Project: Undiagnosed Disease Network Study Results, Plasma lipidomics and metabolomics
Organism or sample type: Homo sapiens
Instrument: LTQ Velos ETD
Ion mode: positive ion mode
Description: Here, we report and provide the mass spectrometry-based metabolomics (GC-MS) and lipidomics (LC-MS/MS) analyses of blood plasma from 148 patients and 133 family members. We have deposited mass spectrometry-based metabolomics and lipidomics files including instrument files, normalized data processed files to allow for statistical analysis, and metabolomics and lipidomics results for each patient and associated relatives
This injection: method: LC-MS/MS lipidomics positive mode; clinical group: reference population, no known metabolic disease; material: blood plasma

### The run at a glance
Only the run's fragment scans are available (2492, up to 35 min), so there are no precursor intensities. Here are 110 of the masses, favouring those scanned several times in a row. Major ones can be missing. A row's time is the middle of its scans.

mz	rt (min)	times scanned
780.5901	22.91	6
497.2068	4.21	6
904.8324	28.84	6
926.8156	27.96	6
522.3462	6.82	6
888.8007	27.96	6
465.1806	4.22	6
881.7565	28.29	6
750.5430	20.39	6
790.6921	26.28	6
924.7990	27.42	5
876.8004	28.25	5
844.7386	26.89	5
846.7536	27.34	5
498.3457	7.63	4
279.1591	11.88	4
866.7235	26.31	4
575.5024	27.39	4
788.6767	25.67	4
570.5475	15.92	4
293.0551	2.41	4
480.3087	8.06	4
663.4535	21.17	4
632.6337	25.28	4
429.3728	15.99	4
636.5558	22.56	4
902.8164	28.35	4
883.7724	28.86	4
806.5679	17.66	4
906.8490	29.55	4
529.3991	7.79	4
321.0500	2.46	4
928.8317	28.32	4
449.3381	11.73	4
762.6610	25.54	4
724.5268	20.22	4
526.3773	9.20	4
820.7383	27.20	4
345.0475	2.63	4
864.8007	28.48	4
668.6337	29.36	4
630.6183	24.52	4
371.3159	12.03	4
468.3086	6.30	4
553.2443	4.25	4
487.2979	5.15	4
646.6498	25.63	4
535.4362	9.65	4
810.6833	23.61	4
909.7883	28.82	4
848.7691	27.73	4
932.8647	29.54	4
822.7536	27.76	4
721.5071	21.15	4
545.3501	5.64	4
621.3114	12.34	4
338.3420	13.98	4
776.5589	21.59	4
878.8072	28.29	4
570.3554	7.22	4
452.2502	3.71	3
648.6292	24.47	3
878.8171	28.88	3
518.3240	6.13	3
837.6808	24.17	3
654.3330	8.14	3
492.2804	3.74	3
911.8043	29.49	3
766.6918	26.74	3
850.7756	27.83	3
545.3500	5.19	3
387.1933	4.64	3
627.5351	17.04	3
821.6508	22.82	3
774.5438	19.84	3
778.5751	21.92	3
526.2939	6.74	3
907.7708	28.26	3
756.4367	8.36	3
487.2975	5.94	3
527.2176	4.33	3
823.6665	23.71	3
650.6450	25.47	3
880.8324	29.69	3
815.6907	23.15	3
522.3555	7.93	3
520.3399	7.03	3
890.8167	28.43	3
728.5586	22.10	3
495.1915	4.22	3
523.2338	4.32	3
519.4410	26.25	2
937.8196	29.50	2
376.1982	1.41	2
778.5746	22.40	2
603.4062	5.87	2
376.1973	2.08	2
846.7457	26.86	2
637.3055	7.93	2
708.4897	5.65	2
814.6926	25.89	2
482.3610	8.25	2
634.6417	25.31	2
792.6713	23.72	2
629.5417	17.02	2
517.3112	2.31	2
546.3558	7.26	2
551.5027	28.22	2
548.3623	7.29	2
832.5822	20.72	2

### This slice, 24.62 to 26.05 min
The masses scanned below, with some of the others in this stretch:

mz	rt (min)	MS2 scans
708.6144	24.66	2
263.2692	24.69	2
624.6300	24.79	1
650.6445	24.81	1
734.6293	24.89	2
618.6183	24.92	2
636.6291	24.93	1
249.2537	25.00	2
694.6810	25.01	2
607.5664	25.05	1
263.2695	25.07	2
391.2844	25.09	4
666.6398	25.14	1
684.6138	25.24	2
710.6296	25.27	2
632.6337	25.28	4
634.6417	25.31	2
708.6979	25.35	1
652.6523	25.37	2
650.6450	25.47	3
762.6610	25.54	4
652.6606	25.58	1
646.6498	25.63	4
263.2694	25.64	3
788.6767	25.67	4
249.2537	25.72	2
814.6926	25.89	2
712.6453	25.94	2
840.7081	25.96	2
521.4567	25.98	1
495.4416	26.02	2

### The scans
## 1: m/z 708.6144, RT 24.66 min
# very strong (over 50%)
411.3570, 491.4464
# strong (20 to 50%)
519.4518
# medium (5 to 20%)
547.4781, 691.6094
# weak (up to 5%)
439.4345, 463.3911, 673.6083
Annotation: Ion formula probably C43H82NO6+. This scan alone may not settle the call. (p = 0.78).
Assigned peaks: 491.4464: C32H59O3+

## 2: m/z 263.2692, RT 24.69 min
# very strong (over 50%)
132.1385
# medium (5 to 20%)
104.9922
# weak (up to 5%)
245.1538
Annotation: Ion formula probably C14H35N2O2+. (p = 0.74).
Assigned peaks: 132.1385: C7H18NO+

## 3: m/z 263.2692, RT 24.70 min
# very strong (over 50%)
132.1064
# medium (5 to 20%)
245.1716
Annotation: Ion formula probably C14H35N2O2+. This scan alone may not settle the call. Some main peaks are unassigned, so the spectrum may be mixed.

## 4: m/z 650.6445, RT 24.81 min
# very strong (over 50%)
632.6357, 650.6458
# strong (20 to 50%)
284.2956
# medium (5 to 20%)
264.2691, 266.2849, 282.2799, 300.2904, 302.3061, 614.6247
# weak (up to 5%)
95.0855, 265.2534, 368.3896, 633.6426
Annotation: Tentatively the lipid Cer 42:1;O2 (C42H83NO3, [M+H]+). (p = 0.66).
Assigned peaks: 264.2691: C18H34N+ | 265.2534: C18H33O+ | 266.2849: C18H36N+ | 282.2799: C18H36NO+ | 284.2956: C18H38NO+ | 300.2904: C18H38NO2+ | 302.3061: C18H40NO2+ | 368.3896: C24H50NO+ | 614.6247: C42H80NO+ (loss of 2 H2O) | 632.6357: C42H82NO2+ (loss of H2O) | 650.6458: precursor

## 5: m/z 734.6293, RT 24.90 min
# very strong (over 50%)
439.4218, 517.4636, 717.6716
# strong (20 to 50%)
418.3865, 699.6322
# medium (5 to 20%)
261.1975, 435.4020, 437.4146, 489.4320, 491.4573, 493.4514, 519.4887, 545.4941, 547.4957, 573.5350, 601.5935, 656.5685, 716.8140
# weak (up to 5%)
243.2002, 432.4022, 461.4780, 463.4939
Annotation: Ion formula probably C45H84NO6+. This scan alone may not settle the call.

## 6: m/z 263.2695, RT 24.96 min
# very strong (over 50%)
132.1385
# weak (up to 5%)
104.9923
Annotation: Ion formula probably C14H35N2O2+. (p = 0.74).
Assigned peaks: 132.1385: C7H18NO+

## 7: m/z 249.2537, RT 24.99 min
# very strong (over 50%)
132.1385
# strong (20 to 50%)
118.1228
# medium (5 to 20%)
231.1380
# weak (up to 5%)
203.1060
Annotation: By mass alone: 132.1385 C7H18NO+, 118.1228 C6H16NO+. Formula: undetermined. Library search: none.

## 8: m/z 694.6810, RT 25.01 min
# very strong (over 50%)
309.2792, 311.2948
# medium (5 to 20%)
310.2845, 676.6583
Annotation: Candidate ion formulas, none certain: C43H88N3O3+ 0.68. Top candidate: [M+H]+ of C43H87N3O3. Under C43H88N3O3+: peaks explained: 311.2948 C20H39O2+, 309.2792 C20H37O2+. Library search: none.

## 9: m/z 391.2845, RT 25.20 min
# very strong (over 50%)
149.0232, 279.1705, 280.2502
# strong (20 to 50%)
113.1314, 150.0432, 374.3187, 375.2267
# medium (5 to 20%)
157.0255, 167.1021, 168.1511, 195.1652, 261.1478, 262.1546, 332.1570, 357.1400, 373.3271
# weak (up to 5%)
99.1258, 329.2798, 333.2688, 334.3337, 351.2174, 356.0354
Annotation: C24H39O4+; most likely C24H38O4 as [M+H]+. No structure assigned.

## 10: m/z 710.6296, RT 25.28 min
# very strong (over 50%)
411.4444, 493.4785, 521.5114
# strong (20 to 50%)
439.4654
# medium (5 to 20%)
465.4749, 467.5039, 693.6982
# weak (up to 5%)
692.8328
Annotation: The ion is C43H84NO6+. This scan alone may not settle the call.

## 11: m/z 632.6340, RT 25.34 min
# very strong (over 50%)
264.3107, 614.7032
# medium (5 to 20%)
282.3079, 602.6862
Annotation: Likely inorganic or metal-containing ion. (p = 0.80)

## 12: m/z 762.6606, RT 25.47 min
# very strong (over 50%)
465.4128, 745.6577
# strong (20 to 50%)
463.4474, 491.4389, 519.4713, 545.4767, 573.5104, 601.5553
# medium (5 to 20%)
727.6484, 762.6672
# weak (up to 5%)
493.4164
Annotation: Ion formula probably C47H88NO6+. (p = 0.70).
Assigned peaks: 545.4767: C32H65O6+ | 573.5104: C34H69O6+ | 601.5553: C40H73O3+ | 727.6484: C47H85NO4+• | 745.6577: C47H87NO5+• | 762.6672: precursor

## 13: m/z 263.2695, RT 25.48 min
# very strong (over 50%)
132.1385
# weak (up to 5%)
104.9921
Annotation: Ion formula probably C14H35N2O2+. (p = 0.74).
Assigned peaks: 132.1385: C7H18NO+

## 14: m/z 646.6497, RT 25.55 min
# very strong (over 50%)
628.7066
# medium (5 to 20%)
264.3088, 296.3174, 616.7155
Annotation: The ion is C43H84NO2+. This scan alone may not settle the call. Some main peaks are unassigned, so the spectrum may be mixed.

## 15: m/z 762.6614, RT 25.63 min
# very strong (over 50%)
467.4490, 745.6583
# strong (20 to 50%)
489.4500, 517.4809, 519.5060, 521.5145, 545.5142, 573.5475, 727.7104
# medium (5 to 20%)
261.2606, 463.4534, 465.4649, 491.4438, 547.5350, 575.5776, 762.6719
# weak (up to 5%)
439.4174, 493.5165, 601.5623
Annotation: Ion formula probably C47H88NO6+. (p = 0.56).
Assigned peaks: 463.4534: C31H59O2+ | 467.4490: C33H57N+• | 489.4500: C29H61O5+ | 517.4809: C31H65O5+ | 545.5142: C33H69O5+ | 573.5475: C35H73O5+ | 575.5776: C39H75O2+ | 745.6583: C47H87NO5+•

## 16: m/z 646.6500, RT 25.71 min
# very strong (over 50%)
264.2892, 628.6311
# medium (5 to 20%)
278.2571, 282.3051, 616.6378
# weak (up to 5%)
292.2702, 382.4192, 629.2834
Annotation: The ion is C43H84NO2+. This scan alone may not settle the call.

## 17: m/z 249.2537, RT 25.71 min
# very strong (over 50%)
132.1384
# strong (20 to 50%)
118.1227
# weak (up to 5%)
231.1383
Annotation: By mass alone: 132.1384 C7H18NO+, 118.1227 C6H16NO+. Formula: undetermined. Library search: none.

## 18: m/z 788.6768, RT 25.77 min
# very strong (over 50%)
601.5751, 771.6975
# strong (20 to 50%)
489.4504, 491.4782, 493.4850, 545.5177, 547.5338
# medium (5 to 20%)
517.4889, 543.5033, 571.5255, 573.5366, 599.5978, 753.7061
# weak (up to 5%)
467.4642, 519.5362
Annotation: Ion formula probably C49H90NO6+. (p = 0.52).
Assigned peaks: 489.4504: C29H61O5+ | 545.5177: C36H67NO2+• | 599.5978: C38H79O4+ | 601.5751: C37H77O5+

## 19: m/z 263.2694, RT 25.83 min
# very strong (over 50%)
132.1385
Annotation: Ion formula probably C14H35N2O2+. (p = 0.74).
Assigned peaks: 132.1385: C7H18NO+

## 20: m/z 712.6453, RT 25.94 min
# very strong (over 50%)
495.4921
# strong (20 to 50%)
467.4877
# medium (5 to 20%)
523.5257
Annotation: Ion formula probably C43H86NO6+. This scan alone may not settle the call. Some main peaks are unassigned, so the spectrum may be mixed.

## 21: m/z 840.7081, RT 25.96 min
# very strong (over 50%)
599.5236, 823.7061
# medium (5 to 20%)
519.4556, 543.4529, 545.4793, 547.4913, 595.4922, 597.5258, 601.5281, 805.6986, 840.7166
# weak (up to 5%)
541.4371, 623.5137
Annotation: Ion formula probably C53H94NO6+. (p = 0.61).
Assigned peaks: 519.4556: C37H59O+ | 545.4793: C32H65O6+ | 547.4913: C32H67O6+ | 595.4922: C36H67O6+ | 597.5258: C40H69O3+ | 599.5236: C36H71O6+ | 823.7061: C53H93NO5+• | 840.7166: precursor

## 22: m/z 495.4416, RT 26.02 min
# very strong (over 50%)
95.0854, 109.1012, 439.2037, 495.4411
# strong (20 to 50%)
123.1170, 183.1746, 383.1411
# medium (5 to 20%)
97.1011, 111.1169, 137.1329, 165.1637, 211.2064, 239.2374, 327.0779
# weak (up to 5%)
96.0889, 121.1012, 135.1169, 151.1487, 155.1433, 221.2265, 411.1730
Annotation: Ion formula probably C31H59O4+.
Assigned peaks: 95.0854: C7H11+ | 97.1011: C7H13+ | 109.1012: C8H13+ | 111.1169: C8H15+ | 121.1012: C9H13+ | 123.1170: C9H15+ | 137.1329: C10H17+ | 151.1487: C11H19+ | 155.1433: C10H19O+ | 165.1637: C12H21+ | 183.1746: C12H23O+ | 211.2064: C14H27O+ | 239.2374: C16H31O+ | 495.4411: precursor

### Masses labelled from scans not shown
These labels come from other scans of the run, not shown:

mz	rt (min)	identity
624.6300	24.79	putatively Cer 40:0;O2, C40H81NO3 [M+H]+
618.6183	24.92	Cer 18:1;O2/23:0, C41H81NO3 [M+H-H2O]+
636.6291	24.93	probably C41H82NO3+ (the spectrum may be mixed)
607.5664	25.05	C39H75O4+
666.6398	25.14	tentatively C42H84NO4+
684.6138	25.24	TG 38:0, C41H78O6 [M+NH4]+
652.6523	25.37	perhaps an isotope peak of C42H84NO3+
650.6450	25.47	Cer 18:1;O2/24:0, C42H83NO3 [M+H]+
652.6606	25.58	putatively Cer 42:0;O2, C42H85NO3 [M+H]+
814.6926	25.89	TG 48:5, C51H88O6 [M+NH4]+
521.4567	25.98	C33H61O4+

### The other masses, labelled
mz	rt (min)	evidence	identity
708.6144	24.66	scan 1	tentatively C43H82NO6+
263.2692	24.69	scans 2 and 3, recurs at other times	tentatively C14H35N2O2+ (perhaps background, or a peak's tail)
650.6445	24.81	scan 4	tentatively Cer 42:1;O2, C42H83NO3 [M+H]+
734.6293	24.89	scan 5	tentatively C45H84NO6+
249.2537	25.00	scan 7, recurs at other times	unlabelled (perhaps background, or a peak's tail)
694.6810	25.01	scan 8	unlabelled
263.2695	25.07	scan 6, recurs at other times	tentatively C14H35N2O2+ (perhaps background, or a peak's tail)
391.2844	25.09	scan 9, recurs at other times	probably C24H38O4 [M+H]+ (perhaps background, or a peak's tail)
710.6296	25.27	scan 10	probably C43H84NO6+
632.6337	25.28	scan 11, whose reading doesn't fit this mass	unlabelled
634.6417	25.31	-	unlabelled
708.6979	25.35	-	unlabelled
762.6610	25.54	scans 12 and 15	tentatively C47H88NO6+
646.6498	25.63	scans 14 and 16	probably C43H84NO2+ (the spectrum may be mixed)
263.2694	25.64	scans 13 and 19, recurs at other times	tentatively C14H35N2O2+ (perhaps background, or a peak's tail)
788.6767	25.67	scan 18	tentatively C49H90NO6+
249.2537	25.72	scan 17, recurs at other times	unlabelled (perhaps background, or a peak's tail)
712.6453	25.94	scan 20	tentatively C43H86NO6+ (the spectrum may be mixed)
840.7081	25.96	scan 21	tentatively C53H94NO6+
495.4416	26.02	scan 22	tentatively C31H59O4+